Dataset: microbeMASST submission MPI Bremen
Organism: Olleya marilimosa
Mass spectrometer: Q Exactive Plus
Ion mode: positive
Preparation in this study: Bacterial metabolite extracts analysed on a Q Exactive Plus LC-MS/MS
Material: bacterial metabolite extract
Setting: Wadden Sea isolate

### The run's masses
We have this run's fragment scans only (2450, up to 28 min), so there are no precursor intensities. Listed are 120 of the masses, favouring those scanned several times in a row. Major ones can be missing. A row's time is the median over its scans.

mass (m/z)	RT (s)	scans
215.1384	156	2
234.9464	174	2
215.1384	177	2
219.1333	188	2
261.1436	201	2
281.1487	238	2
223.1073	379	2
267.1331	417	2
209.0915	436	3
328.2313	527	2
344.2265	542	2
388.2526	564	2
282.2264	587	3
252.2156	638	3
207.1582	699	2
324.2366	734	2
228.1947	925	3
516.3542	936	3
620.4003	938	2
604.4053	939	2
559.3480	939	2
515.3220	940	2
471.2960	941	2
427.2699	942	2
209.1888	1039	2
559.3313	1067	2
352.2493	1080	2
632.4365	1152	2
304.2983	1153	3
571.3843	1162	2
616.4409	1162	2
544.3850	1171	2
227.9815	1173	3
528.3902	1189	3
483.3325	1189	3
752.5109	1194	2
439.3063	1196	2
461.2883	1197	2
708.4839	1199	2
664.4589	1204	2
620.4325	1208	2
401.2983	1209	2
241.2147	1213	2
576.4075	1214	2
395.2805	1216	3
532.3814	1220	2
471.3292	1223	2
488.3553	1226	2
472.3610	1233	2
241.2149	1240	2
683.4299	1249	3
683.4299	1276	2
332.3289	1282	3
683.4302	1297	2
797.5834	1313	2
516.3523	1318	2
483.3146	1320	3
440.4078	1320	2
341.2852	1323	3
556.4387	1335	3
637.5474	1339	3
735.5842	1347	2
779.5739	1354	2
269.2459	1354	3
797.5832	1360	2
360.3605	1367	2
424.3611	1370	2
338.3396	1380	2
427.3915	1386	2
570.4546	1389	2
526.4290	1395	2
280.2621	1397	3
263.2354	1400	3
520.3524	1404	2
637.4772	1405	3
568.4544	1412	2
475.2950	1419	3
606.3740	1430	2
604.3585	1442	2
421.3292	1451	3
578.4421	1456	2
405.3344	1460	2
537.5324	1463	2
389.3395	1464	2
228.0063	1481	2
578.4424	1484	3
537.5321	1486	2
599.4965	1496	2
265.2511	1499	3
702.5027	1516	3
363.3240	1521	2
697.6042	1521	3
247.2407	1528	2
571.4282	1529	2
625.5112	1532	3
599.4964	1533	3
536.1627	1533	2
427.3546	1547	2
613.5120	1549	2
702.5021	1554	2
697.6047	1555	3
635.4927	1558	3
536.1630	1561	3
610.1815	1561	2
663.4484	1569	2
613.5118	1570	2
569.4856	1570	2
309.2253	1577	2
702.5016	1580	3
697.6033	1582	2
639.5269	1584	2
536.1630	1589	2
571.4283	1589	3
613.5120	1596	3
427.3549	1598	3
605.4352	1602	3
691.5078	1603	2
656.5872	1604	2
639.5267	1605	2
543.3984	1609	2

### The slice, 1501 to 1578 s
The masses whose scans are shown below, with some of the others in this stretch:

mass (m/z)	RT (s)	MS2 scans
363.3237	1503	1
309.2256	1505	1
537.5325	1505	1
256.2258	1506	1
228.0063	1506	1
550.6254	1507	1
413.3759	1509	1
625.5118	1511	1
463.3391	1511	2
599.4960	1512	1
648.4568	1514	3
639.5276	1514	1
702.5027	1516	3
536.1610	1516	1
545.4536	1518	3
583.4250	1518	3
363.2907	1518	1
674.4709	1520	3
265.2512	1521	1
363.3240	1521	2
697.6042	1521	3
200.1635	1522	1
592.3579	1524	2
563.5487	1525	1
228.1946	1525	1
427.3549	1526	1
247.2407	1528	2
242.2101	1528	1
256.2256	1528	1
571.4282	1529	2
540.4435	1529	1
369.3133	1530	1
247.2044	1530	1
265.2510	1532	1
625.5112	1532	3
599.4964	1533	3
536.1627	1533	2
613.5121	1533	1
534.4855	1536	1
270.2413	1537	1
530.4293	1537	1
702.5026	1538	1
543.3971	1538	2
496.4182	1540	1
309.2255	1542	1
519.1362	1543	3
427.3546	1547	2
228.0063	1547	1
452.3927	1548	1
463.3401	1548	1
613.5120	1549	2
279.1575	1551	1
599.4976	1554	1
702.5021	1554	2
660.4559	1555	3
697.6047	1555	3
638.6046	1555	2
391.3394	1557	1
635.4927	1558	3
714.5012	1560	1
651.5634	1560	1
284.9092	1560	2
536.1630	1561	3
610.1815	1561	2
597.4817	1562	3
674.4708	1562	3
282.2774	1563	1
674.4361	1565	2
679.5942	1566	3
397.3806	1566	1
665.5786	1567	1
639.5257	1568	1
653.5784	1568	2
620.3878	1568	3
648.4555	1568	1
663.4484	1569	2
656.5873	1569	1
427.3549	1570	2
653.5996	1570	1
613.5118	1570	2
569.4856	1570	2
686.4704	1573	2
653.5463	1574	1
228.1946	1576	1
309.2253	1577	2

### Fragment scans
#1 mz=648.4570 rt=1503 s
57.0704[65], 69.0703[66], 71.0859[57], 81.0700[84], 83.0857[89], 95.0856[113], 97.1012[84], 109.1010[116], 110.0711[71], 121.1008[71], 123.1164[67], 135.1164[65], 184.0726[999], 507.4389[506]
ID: The ion is C34H67NO8P+. Likely class: Glycerophospholipids.
Peak assignments: 57.0704: C4H9+; 69.0703: C5H9+; 71.0859: C5H11+; 81.0700: C6H9+; 83.0857: C6H11+; 95.0856: C7H11+; 97.1012: C7H13+; 109.1010: C8H13+; 121.1008: C9H13+; 123.1164: C9H15+; 135.1164: C10H15+; 184.0726: C5H15NO4P+; 507.4389: C32H59O4+ (loss of C2H8NO4P)

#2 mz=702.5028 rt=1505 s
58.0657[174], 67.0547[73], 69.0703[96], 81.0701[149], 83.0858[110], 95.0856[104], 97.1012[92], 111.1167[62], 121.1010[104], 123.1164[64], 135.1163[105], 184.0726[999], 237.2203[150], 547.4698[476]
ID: Lipid: PC 30:2 (C38H72NO8P, [M+H]+).
Peak assignments: 58.0657: C3H8N+; 67.0547: C5H7+; 69.0703: C5H9+; 81.0701: C6H9+; 83.0858: C6H11+; 95.0856: C7H11+; 97.1012: C7H13+; 111.1167: C8H15+; 121.1010: C9H13+; 123.1164: C9H15+; 135.1163: C10H15+; 184.0726: C5H15NO4P+; 237.2203: C16H29O+; 547.4698: C35H63O4+ (loss of C3H10NO4P)

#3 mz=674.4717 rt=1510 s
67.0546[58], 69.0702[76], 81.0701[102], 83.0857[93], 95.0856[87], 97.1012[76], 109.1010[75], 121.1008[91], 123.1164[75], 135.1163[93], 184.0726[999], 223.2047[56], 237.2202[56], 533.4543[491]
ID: The ion is C36H69NO8P+. Likely class: Glycerophospholipids.
Peak assignments: 67.0546: C5H7+; 69.0702: C5H9+; 81.0701: C6H9+; 83.0857: C6H11+; 95.0856: C7H11+; 97.1012: C7H13+; 109.1010: C8H13+; 121.1008: C9H13+; 123.1164: C9H15+; 135.1163: C10H15+; 184.0726: C5H15NO4P+; 223.2047: C15H27O+; 237.2202: C16H29O+; 533.4543: C34H61O4+ (loss of C2H8NO4P)

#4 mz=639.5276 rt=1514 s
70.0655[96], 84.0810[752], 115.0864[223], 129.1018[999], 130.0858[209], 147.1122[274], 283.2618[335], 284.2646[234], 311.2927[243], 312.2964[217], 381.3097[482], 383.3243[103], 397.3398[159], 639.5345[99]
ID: C37H71N2O6+; most likely C37H70N2O6 as [M+H]+. No structure assigned.
Peak assignments: 70.0655: C4H8N+; 84.0810: C5H10N+; 115.0864: C5H11N2O+; 129.1018: C6H13N2O+; 130.0858: C6H12NO2+; 147.1122: C6H15N2O2+; 283.2618: C18H35O2+; 311.2927: C20H39O2+; 381.3097: C22H41N2O3+; 383.3243: C22H43N2O3+; 397.3398: C23H45N2O3+; 639.5345: precursor

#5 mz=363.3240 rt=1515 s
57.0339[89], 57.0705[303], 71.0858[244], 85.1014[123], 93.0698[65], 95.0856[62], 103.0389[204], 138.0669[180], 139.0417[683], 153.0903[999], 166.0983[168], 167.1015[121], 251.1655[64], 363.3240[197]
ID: Ion formula probably C24H43O2+.
Chance of each structure for C24H42O2 [M+H]+: 1,3-dimethoxy-2-methyl-5-pentadecylbenzene, CCCCCCCCCCCCCCCc1cc(OC)c(C)c(OC)c1: 0.18; 4,5,6-trimethyl-3-pentadecylcatechol, CCCCCCCCCCCCCCCc1c(C)c(C)c(C)c(O)c1O: 0.05; not listed: 0.77
Peak assignments: 57.0339: C3H5O+; 57.0705: C4H9+; 71.0858: C5H11+; 85.1014: C6H13+; 93.0698: C7H9+; 95.0856: C7H11+; 138.0669: C8H10O2+•; 153.0903: C9H13O2+; 166.0983: C10H14O2+•; 363.3240: precursor

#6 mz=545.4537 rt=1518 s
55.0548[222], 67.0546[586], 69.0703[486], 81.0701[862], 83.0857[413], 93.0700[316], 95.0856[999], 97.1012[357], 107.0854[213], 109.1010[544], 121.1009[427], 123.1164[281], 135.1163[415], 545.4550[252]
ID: Ion formula probably C35H61O4+.
Peak assignments: 55.0548: C4H7+; 67.0546: C5H7+; 69.0703: C5H9+; 81.0701: C6H9+; 83.0857: C6H11+; 93.0700: C7H9+; 95.0856: C7H11+; 97.1012: C7H13+; 107.0854: C8H11+; 109.1010: C8H13+; 121.1009: C9H13+; 123.1164: C9H15+; 135.1163: C10H15+; 545.4550: precursor

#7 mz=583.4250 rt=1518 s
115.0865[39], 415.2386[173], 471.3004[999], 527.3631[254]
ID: C37H60O3P+; most likely C37H59O3P as [M+H]+. No structure assigned. Likely class: Benzene and substituted derivatives.
Chance of each structure for C37H59O3P [M+H]+: CCCCC(CC)COP1Oc2c(cc(C(C)(C)C)cc2C(C)(C)C)Cc2cc(C(C)(C)C)cc(C(C)(C)C)c2O1: 0.19; CCCCCCCCOP1Oc2c(cc(C(C)(C)C)cc2C(C)(C)C)Cc2cc(C(C)(C)C)cc(C(C)(C)C)c2O1: 0.11; CCCCCCCCOc1c(C(C)(C)C)cc(C(C)(C)C)c2c1Cc1cc(C(C)(C)C)cc(C(C)(C)C)c1OPO2: 0.03; not listed: 0.67
Peak assignments: 415.2386: C25H36O3P+ (loss of C12H24); 471.3004: C29H44O3P+ (loss of C8H16); 527.3631: C33H52O3P+ (loss of C4H8)

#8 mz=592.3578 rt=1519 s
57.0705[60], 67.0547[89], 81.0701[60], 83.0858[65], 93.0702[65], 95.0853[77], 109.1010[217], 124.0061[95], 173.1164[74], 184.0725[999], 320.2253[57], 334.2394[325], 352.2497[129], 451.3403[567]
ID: Ion formula probably C29H55NO9P+. Likely class: Glycerophospholipids.
Peak assignments: 57.0705: C4H9+; 67.0547: C5H7+; 81.0701: C6H9+; 83.0858: C6H11+; 93.0702: C7H9+; 95.0853: C7H11+; 109.1010: C8H13+; 173.1164: C9H17O3+; 184.0725: C5H15NO4P+; 451.3403: C27H47O5+ (loss of C2H8NO4P)

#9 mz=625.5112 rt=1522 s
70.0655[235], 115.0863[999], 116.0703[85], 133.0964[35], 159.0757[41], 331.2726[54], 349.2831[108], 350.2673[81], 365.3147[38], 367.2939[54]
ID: C36H69N2O6+; most likely C36H68N2O6 as [M+H]+. No structure assigned. Likely class: Carboxylic acids and derivatives.
Peak assignments: 70.0655: C4H8N+; 115.0863: C5H11N2O+; 116.0703: C5H10NO2+; 159.0757: C6H11N2O3+; 331.2726: C21H35N2O+; 349.2831: C21H37N2O2+; 350.2673: C21H36NO3+; 367.2939: C21H39N2O3+

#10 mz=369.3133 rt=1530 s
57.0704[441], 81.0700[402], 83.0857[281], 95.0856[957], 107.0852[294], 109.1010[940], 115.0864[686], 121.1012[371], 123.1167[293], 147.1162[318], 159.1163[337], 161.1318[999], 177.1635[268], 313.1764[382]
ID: Ion formula probably C26H41O+.
Chance of each structure for C26H40O [M+H]+: C=C1C(=CC=C2CCCC3(C)C2CCC3C(C)CCC=O)CC(C)CC1C: 0.05; C=C1C(=CC=C2CCCC3(C)C(CC=CCC(C)C)CCC23)CCCC1O: 0.04; C=C1CCC(O)CC1=CC=C1CCCC2(C)C(CC=CCC(C)C)CCC12: 0.04; not listed: 0.87
Peak assignments: 57.0704: C4H9+; 81.0700: C6H9+; 83.0857: C6H11+; 95.0856: C7H11+; 107.0852: C8H11+; 109.1010: C8H13+; 121.1012: C9H13+; 123.1167: C9H15+; 147.1162: C11H15+; 159.1163: C12H15+; 161.1318: C12H17+; 177.1635: C13H21+ (loss of C13H20O)

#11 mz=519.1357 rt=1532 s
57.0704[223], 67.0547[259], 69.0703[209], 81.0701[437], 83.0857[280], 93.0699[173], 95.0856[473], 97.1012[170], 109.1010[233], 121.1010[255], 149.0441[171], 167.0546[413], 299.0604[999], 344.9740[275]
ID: Fragments with one fitting formula: 121.1010 C9H13+, 109.1010 C8H13+, 97.1012 C7H13+, 95.0856 C7H11+, 93.0699 C7H9+, 83.0857 C6H11+, 81.0701 C6H9+, 69.0703 C5H9+, 67.0547 C5H7+, 57.0704 C4H9+.

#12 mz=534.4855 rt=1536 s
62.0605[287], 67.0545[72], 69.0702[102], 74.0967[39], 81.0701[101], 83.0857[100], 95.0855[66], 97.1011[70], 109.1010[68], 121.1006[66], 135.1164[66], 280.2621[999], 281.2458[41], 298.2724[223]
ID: C34H64NO3+; most likely C34H63NO3 as [M+H]+. No structure assigned.
Peak assignments: 62.0605: C2H8NO+; 67.0545: C5H7+; 69.0702: C5H9+; 81.0701: C6H9+; 83.0857: C6H11+; 95.0855: C7H11+; 97.1011: C7H13+; 109.1010: C8H13+; 121.1006: C9H13+; 135.1164: C10H15+; 280.2621: C18H34NO+; 281.2458: C18H33O2+; 298.2724: C18H36NO2+

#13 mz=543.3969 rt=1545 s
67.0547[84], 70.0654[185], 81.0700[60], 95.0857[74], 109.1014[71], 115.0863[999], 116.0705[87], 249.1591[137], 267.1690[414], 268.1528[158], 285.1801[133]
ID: The ion is C29H55N2O7+. Likely class: Carboxylic acids and derivatives.
Peak assignments: 67.0547: C5H7+; 70.0654: C4H8N+; 81.0700: C6H9+; 95.0857: C7H11+; 109.1014: C8H13+; 115.0863: C5H11N2O+; 116.0705: C5H10NO2+; 249.1591: C14H21N2O2+; 267.1690: C14H23N2O3+; 268.1528: C14H22NO4+; 285.1801: C14H25N2O4+

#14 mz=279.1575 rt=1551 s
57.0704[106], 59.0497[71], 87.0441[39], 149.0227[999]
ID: C16H23O4+; most likely C16H22O4 as [M+H]+. No structure assigned. Likely class: Benzene and substituted derivatives.
Peak assignments: 57.0704: C4H9+; 59.0497: C3H7O+; 149.0227: C8H5O3+ (loss of C8H18O)

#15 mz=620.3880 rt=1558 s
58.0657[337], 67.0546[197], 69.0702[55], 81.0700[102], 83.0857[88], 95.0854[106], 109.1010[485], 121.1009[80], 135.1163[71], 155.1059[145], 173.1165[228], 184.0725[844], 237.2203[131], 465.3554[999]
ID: C31H59NO9P+; most likely C31H58NO9P as [M+H]+. No structure assigned. Likely class: Glycerophospholipids.
Chance of each structure for C31H58NO9P [M+H]+: CCCCCCC=CCCCCCCCC(=O)OCC(COP(=O)(O)OCCNC)OC(=O)CCCCCCCC=O (in silico): 0.18; not listed: 0.82
Peak assignments: 58.0657: C3H8N+; 67.0546: C5H7+; 69.0702: C5H9+; 81.0700: C6H9+; 83.0857: C6H11+; 95.0854: C7H11+; 109.1010: C8H13+; 121.1009: C9H13+; 135.1163: C10H15+; 155.1059: C9H15O2+; 173.1165: C9H17O3+; 184.0725: C5H15NO4P+; 237.2203: C16H29O+; 465.3554: C28H49O5+ (loss of C3H10NO4P)

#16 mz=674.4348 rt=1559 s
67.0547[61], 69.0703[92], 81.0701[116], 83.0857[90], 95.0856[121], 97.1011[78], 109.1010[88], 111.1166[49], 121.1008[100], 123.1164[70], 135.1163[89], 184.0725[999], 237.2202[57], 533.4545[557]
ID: Fragments with one fitting formula: 135.1163 C10H15+, 123.1164 C9H15+, 121.1008 C9H13+, 109.1010 C8H13+, 97.1011 C7H13+, 95.0856 C7H11+, 83.0857 C6H11+, 81.0701 C6H9+, 69.0703 C5H9+, 67.0547 C5H7+. Candidate ion formulas, none certain: C35H65NO9P+ 0.50.

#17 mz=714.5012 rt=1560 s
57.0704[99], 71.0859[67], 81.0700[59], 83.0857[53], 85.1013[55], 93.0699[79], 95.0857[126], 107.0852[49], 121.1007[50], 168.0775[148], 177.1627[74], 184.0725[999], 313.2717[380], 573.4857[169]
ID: The ion is C39H73NO8P+. Likely class: Glycerophospholipids.
Peak assignments: 57.0704: C4H9+; 71.0859: C5H11+; 81.0700: C6H9+; 83.0857: C6H11+; 85.1013: C6H13+; 93.0699: C7H9+; 95.0857: C7H11+; 107.0852: C8H11+; 121.1007: C9H13+; 168.0775: C5H15NO3P+; 177.1627: C13H21+; 184.0725: C5H15NO4P+; 313.2717: C19H37O3+; 573.4857: C37H65O4+ (loss of C2H8NO4P)

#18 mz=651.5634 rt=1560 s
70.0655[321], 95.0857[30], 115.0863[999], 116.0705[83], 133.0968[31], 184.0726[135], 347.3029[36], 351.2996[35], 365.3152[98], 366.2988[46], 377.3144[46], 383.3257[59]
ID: [M+H]+ of C39H74N2O5; a weak lead is CCCCCCCCC=CCCCCCCCCCCCC(=O)OC(CCCCC)CCCCCC(=O)NC(CCCN)C(=O)O or something close to it. Likely class: Carboxylic acids and derivatives.
Peak assignments: 70.0655: C4H8N+; 115.0863: C5H11N2O+; 116.0705: C5H10NO2+; 365.3152: C22H41N2O2+; 366.2988: C22H40NO3+; 377.3144: C23H41N2O2+; 383.3257: C22H43N2O3+

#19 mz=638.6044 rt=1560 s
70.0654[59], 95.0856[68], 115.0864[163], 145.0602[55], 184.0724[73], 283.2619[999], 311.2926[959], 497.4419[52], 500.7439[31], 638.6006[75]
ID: The ion is C40H80NO4+.
Peak assignments: 95.0856: C7H11+; 283.2619: C18H35O2+; 311.2926: C20H39O2+; 638.6006: precursor

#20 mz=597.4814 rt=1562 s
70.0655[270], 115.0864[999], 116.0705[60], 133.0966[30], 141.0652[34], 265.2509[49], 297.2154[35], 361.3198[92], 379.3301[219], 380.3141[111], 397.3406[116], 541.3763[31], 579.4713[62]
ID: Ion formula probably C34H65N2O6+.
Peak assignments: 70.0655: C4H8N+; 115.0864: C5H11N2O+; 116.0705: C5H10NO2+; 265.2509: C18H33O+; 361.3198: C23H41N2O+; 379.3301: C23H43N2O2+; 380.3141: C23H42NO3+; 397.3406: C23H45N2O3+; 579.4713: C34H63N2O5+ (loss of H2O)

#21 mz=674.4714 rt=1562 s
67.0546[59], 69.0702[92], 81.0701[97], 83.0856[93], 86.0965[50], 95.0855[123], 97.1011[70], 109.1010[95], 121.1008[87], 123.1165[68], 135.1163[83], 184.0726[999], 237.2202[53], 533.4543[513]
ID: The ion is C36H69NO8P+. Likely class: Glycerophospholipids.
Peak assignments: 67.0546: C5H7+; 69.0702: C5H9+; 81.0701: C6H9+; 83.0856: C6H11+; 86.0965: C5H12N+; 95.0855: C7H11+; 97.1011: C7H13+; 109.1010: C8H13+; 121.1008: C9H13+; 123.1165: C9H15+; 135.1163: C10H15+; 184.0726: C5H15NO4P+; 237.2202: C16H29O+; 533.4543: C34H61O4+ (loss of C2H8NO4P)

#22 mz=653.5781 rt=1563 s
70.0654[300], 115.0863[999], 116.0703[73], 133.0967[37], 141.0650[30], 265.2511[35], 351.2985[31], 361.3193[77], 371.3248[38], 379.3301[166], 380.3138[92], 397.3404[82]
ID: C39H77N2O5+; most likely C39H76N2O5 as [M+H]+. No structure assigned. Likely class: Carboxylic acids and derivatives.
Chance of each structure for C39H76N2O5 [M+H]+: CCCCCCCCCCCCCCCC(=O)OC(CCCCCCCCCCCCCCC)CC(=O)NC(CCCN)C(=O)O: 0.45; not listed: 0.55
Peak assignments: 70.0654: C4H8N+; 115.0863: C5H11N2O+; 116.0703: C5H10NO2+; 379.3301: C23H43N2O2+; 380.3138: C23H42NO3+; 397.3404: C23H45N2O3+

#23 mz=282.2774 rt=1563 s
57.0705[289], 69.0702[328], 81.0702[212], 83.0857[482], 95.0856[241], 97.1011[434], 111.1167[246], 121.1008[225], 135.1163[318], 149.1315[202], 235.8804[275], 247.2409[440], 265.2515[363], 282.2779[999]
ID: C18H35NO, seen as [M+H]+: FA 18:1 amide. Class: fatty acid amide.
Peak assignments: 57.0705: C4H9+; 69.0702: C5H9+; 81.0702: C6H9+; 83.0857: C6H11+ (loss of C12H25NO); 95.0856: C7H11+ (loss of C11H25NO); 97.1011: C7H13+ (loss of C11H23NO); 111.1167: C8H15+ (loss of C10H21NO); 121.1008: C9H13+; 135.1163: C10H15+; 149.1315: C11H17+; 247.2409: C18H31+ (loss of H2O + NH3); 265.2515: C18H33O+ (loss of NH3); 282.2779: precursor

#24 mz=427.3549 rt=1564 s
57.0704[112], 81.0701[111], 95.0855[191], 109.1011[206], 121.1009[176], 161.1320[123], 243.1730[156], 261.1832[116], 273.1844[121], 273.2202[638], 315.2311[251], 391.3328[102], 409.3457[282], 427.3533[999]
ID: The ion is C29H47O2+.
Peak assignments: 57.0704: C4H9+; 81.0701: C6H9+; 95.0855: C7H11+; 109.1011: C8H13+; 121.1009: C9H13+; 161.1320: C12H17+; 243.1730: C17H23O+ (loss of C12H24O); 261.1832: C17H25O2+ (loss of C12H22); 273.1844: C18H25O2+ (loss of C11H22); 273.2202: C19H29O+ (loss of C10H18O); 315.2311: C21H31O2+ (loss of C8H16); 409.3457: C29H45O+ (loss of H2O); 427.3533: precursor

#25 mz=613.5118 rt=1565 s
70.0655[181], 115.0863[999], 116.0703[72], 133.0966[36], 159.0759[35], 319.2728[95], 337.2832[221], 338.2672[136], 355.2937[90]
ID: C35H69N2O6+; most likely C35H68N2O6 as [M+H]+. No structure assigned. Likely class: Carboxylic acids and derivatives.
Chance of each structure for C35H68N2O6 [M+H]+: CC(C)CCCCCCCCCC(O)CC(=O)OC(CCCCCCCCCC(C)C)CC(=O)NC(CCCN)C(=O)O (in silico): 0.13; not listed: 0.87
Peak assignments: 70.0655: C4H8N+; 115.0863: C5H11N2O+; 116.0703: C5H10NO2+; 319.2728: C20H35N2O+; 337.2832: C20H37N2O2+; 338.2672: C20H36NO3+; 355.2937: C20H39N2O3+

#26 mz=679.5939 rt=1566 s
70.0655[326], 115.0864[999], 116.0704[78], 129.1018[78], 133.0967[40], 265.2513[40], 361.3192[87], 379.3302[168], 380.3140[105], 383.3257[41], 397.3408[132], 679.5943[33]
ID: C41H79N2O5+; most likely C41H78N2O5 as [M+H]+. No structure assigned. Likely class: Carboxylic acids and derivatives.
Chance of each structure for C41H78N2O5 [M+H]+: CCCCCCCCC=CCCCCCCCC(=O)OC(CCCCCCCCCCCCCCC)CC(=O)NC(CCCN)C(=O)O (in silico): 0.13; CCCCCCCCC=CCCCCCCCC(=O)OC(CCCCCCCCC)CCCCCCCC(=O)NC(CCCN)C(=O)O: 0.06; CCCCCCCCC=CCCCCCCCC(=O)OC(CCCCCC)CCCCCCCCCCC(=O)NC(CCCN)C(=O)O (in silico): 0.03; not listed: 0.78
Peak assignments: 70.0655: C4H8N+; 115.0864: C5H11N2O+; 116.0704: C5H10NO2+; 129.1018: C6H13N2O+; 133.0967: C5H13N2O2+; 361.3192: C23H41N2O+; 379.3302: C23H43N2O2+; 380.3140: C23H42NO3+; 383.3257: C22H43N2O3+; 397.3408: C23H45N2O3+; 679.5943: precursor

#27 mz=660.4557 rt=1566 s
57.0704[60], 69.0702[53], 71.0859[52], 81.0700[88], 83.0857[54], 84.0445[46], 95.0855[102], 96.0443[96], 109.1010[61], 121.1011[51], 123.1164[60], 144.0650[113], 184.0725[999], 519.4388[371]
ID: The ion is C35H67NO8P+. Likely class: Glycerophospholipids.
Peak assignments: 57.0704: C4H9+; 69.0702: C5H9+; 71.0859: C5H11+; 81.0700: C6H9+; 83.0857: C6H11+; 84.0445: C4H6NO+; 95.0855: C7H11+; 96.0443: C5H6NO+; 109.1010: C8H13+; 121.1011: C9H13+; 123.1164: C9H15+; 144.0650: C6H10NO3+; 184.0725: C5H15NO4P+; 519.4388: C33H59O4+ (loss of C2H8NO4P)

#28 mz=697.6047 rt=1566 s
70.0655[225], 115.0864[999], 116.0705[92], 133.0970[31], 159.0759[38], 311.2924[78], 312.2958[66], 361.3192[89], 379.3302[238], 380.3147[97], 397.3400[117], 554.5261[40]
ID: C41H81N2O6+; most likely C41H80N2O6 as [M+H]+. No structure assigned. Likely class: Carboxylic acids and derivatives.
Chance of each structure for C41H80N2O6 [M+H]+: CCCCCCCCCCCCCCCC(O)CC(=O)OC(CCCCCCCCCCCCCCC)CC(=O)NC(CCCN)C(=O)O: 0.33; not listed: 0.67
Peak assignments: 70.0655: C4H8N+; 115.0864: C5H11N2O+; 116.0705: C5H10NO2+; 311.2924: C20H39O2+; 361.3192: C23H41N2O+; 379.3302: C23H43N2O2+; 380.3147: C23H42NO3+; 397.3400: C23H45N2O3+

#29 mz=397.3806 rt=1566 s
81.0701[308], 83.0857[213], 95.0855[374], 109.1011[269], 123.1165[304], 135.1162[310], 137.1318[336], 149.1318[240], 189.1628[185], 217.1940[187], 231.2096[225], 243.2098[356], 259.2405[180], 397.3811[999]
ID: The ion is C29H49+. Likely class: Steroids and steroid derivatives.
Peak assignments: 81.0701: C6H9+; 83.0857: C6H11+; 95.0855: C7H11+; 109.1011: C8H13+; 123.1165: C9H15+; 135.1162: C10H15+; 137.1318: C10H17+; 149.1318: C11H17+; 189.1628: C14H21+; 217.1940: C16H25+ (loss of C13H24); 231.2096: C17H27+ (loss of C12H22); 243.2098: C18H27+ (loss of C11H22); 259.2405: C19H31+ (loss of C10H18); 397.3811: precursor

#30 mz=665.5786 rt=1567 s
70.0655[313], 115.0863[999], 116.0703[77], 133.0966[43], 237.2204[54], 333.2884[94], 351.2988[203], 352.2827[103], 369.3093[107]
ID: C40H77N2O5+; most likely C40H76N2O5 as [M+H]+. No structure assigned. Likely class: Carboxylic acids and derivatives.
Chance of each structure for C40H76N2O5 [M+H]+: CCCCCCCCCCCCCC(CC(=O)NC(CCCN)C(=O)O)OC(=O)CCCCCCCCCC1CC1CCCCCC: 0.47; CCCCCCCCCC=CCCCCCCCC(=O)OC(CCCCCCCC)CCCCCCC(=O)NC(CCCN)C(=O)O: 0.12; CCCCCCC=CCCCCCCCC(=O)OC(CCCCCCCCCC)CCCCCCCC(=O)NC(CCCN)C(=O)O: 0.03; not listed: 0.38
Peak assignments: 70.0655: C4H8N+; 115.0863: C5H11N2O+; 116.0703: C5H10NO2+; 133.0966: C5H13N2O2+; 237.2204: C16H29O+; 333.2884: C21H37N2O+; 351.2988: C21H39N2O2+; 352.2827: C21H38NO3+; 369.3093: C21H41N2O3+

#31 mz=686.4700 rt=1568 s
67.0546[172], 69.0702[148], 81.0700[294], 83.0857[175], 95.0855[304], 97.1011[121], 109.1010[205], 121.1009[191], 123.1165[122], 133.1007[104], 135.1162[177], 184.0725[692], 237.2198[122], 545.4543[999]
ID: The ion is C37H69NO8P+. Likely class: Glycerophospholipids.
Peak assignments: 67.0546: C5H7+; 69.0702: C5H9+; 81.0700: C6H9+; 83.0857: C6H11+; 95.0855: C7H11+; 97.1011: C7H13+; 109.1010: C8H13+; 121.1009: C9H13+; 123.1165: C9H15+; 133.1007: C10H13+; 135.1162: C10H15+; 184.0725: C5H15NO4P+; 237.2198: C16H29O+; 545.4543: C35H61O4+ (loss of C2H8NO4P)

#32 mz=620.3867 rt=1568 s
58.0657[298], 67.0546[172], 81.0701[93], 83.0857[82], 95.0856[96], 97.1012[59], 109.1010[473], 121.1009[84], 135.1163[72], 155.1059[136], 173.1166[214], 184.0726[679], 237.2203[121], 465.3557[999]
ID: C31H59NO9P+; most likely C31H58NO9P as [M+H]+. No structure assigned. Likely class: Glycerophospholipids.
Chance of each structure for C31H58NO9P [M+H]+: CCCCCCC=CCCCCCCCC(=O)OCC(COP(=O)(O)OCCNC)OC(=O)CCCCCCCC=O (in silico): 0.18; not listed: 0.82
Peak assignments: 58.0657: C3H8N+; 67.0546: C5H7+; 81.0701: C6H9+; 83.0857: C6H11+; 95.0856: C7H11+; 97.1012: C7H13+; 109.1010: C8H13+; 121.1009: C9H13+; 135.1163: C10H15+; 155.1059: C9H15O2+; 173.1166: C9H17O3+; 184.0726: C5H15NO4P+; 237.2203: C16H29O+; 465.3557: C28H49O5+ (loss of C3H10NO4P)

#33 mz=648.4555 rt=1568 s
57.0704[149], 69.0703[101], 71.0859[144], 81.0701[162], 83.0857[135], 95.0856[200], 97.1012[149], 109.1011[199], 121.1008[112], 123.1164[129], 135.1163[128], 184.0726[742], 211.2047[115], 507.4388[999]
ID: The ion is C34H67NO8P+. Likely class: Glycerophospholipids.
Peak assignments: 57.0704: C4H9+; 69.0703: C5H9+; 71.0859: C5H11+; 81.0701: C6H9+; 83.0857: C6H11+; 95.0856: C7H11+; 97.1012: C7H13+; 109.1011: C8H13+; 121.1008: C9H13+; 123.1164: C9H15+; 135.1163: C10H15+; 184.0726: C5H15NO4P+; 211.2047: C14H27O+; 507.4388: C32H59O4+ (loss of C2H8NO4P)

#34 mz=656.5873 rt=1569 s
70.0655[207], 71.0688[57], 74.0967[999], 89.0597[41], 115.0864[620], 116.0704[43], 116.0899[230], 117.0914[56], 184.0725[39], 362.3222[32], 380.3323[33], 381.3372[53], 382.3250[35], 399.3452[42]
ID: Fragments with one fitting formula: 115.0864 C5H11N2O+, 74.0967 C4H12N+, 70.0655 C4H8N+. Possible markers: 70.0655 (proline immonium).

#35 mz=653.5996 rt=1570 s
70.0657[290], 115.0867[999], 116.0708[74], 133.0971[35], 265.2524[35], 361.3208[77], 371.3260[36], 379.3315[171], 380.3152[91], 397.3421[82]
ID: Fragments with one fitting formula: 116.0708 C5H10NO2+, 115.0867 C5H11N2O+, 70.0657 C4H8N+. Possible markers: 70.0657 (proline immonium).

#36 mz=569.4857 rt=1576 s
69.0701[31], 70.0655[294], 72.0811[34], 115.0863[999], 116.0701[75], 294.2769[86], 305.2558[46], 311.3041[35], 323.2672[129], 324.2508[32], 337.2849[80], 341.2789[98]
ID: C33H65N2O5+; most likely C33H64N2O5 as [M+H]+. No structure assigned. Likely class: Carboxylic acids and derivatives.
Chance of each structure for C33H64N2O5 [M+H]+: CCCCCCCCCCCCC(=O)OC(CCCCCCCCCCCC)CC(=O)NC(CCCN)C(=O)O (in silico): 0.08; CCCCCCCCCCCCCC(=O)OC(CCCCCC)CCCCCCC(=O)NC(CCCN)C(=O)O: 0.06; not listed: 0.86
Peak assignments: 70.0655: C4H8N+; 115.0863: C5H11N2O+; 116.0701: C5H10NO2+; 294.2769: C19H36NO+; 323.2672: C19H35N2O2+; 337.2849: C20H37N2O2+; 341.2789: C19H37N2O3+

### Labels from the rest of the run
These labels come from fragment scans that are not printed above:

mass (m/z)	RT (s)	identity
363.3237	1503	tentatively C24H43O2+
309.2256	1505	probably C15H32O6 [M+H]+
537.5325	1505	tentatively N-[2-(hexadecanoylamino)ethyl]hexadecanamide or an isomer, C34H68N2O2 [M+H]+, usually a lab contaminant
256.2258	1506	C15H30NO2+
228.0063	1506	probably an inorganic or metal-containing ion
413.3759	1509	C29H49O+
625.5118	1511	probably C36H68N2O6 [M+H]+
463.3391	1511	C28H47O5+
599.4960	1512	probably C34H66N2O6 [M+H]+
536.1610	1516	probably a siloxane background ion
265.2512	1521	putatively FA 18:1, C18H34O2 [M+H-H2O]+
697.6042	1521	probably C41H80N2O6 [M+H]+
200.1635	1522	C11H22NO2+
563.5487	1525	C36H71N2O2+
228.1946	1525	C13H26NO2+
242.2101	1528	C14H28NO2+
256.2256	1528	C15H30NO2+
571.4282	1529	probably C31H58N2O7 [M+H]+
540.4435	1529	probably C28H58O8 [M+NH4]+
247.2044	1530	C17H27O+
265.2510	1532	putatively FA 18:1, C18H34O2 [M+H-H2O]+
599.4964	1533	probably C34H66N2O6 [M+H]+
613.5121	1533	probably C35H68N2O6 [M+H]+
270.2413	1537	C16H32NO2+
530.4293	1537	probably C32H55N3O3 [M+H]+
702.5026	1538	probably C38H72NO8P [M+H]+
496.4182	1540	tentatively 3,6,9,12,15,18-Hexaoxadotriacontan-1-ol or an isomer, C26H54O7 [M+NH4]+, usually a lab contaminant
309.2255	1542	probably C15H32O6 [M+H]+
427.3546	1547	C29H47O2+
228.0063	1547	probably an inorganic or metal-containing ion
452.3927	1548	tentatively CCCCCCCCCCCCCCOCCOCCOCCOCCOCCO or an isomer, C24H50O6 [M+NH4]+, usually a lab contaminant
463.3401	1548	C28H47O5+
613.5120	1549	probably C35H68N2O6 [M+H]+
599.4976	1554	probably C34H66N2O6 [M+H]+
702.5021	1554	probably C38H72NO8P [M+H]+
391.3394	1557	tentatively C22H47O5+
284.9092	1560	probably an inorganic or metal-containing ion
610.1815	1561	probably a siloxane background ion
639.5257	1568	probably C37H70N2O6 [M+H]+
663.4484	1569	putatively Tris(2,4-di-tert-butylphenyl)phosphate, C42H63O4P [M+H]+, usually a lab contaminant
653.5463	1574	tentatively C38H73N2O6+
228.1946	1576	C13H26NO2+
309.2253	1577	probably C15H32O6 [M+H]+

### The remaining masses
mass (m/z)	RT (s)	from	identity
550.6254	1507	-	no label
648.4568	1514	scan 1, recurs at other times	C34H67NO8P+ (perhaps background, or a peak's tail)
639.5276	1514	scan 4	probably C37H70N2O6 [M+H]+
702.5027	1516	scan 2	PC 30:2, C38H72NO8P [M+H]+
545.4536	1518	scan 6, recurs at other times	tentatively C35H61O4+ (perhaps background, or a peak's tail)
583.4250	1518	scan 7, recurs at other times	probably C37H59O3P [M+H]+ (perhaps background, or a peak's tail)
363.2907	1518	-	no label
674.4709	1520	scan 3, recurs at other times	C36H69NO8P+ (perhaps background, or a peak's tail)
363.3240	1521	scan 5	tentatively C24H43O2+
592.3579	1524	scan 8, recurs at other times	tentatively C29H55NO9P+ (perhaps background, or a peak's tail)
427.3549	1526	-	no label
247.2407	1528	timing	probably [M+H-2H2O]+ of the molecule that gives 265.2510 (putatively FA 18:1)
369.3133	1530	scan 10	tentatively C26H41O+
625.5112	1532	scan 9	probably C36H68N2O6 [M+H]+
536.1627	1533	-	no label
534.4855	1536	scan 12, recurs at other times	probably C34H63NO3 [M+H]+ (perhaps background, or a peak's tail)
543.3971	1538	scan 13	C29H55N2O7+
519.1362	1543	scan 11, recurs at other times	no label (perhaps background, or a peak's tail)
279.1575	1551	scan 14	probably C16H22O4 [M+H]+
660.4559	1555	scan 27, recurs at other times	C35H67NO8P+ (perhaps background, or a peak's tail)
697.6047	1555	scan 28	probably C41H80N2O6 [M+H]+
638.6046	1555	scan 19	C40H80NO4+
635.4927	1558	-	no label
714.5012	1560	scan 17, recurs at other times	C39H73NO8P+ (perhaps background, or a peak's tail)
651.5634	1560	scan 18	tentatively CCCCCCCCC=CCCCCCCCCCCCC(=O)OC(CCCCC)CCCCCC(=O)NC(CCCN)C(=O)O or an isomer, C39H74N2O5 [M+H]+
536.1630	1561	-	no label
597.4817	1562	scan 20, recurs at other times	tentatively C34H65N2O6+ (perhaps background, or a peak's tail)
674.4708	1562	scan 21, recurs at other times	C36H69NO8P+ (perhaps background, or a peak's tail)
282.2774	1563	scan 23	putatively FA 18:1 amide, C18H35NO [M+H]+, usually a lab contaminant
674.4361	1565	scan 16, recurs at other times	no label (perhaps background, or a peak's tail)
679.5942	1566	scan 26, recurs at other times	probably C41H78N2O5 [M+H]+ (perhaps background, or a peak's tail)
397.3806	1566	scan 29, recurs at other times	C29H49+ (perhaps background, or a peak's tail)
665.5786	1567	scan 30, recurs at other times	probably C40H76N2O5 [M+H]+ (perhaps background, or a peak's tail)
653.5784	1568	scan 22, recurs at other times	probably C39H76N2O5 [M+H]+ (perhaps background, or a peak's tail)
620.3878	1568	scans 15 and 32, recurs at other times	probably C31H58NO9P [M+H]+ (perhaps background, or a peak's tail)
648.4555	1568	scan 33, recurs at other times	C34H67NO8P+ (perhaps background, or a peak's tail)
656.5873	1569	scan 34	no label
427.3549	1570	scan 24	C29H47O2+
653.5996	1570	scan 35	no label
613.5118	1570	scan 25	probably C35H68N2O6 [M+H]+
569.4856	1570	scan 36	probably C33H64N2O5 [M+H]+
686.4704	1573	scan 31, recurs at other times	C37H69NO8P+ (perhaps background, or a peak's tail)

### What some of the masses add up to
- At 1532 s, 2 masses probably come from one molecule, putatively FA 18:1 (C18H34O2): 265.2510 [M+H-H2O]+ and 247.2407 [M+H-2H2O]+.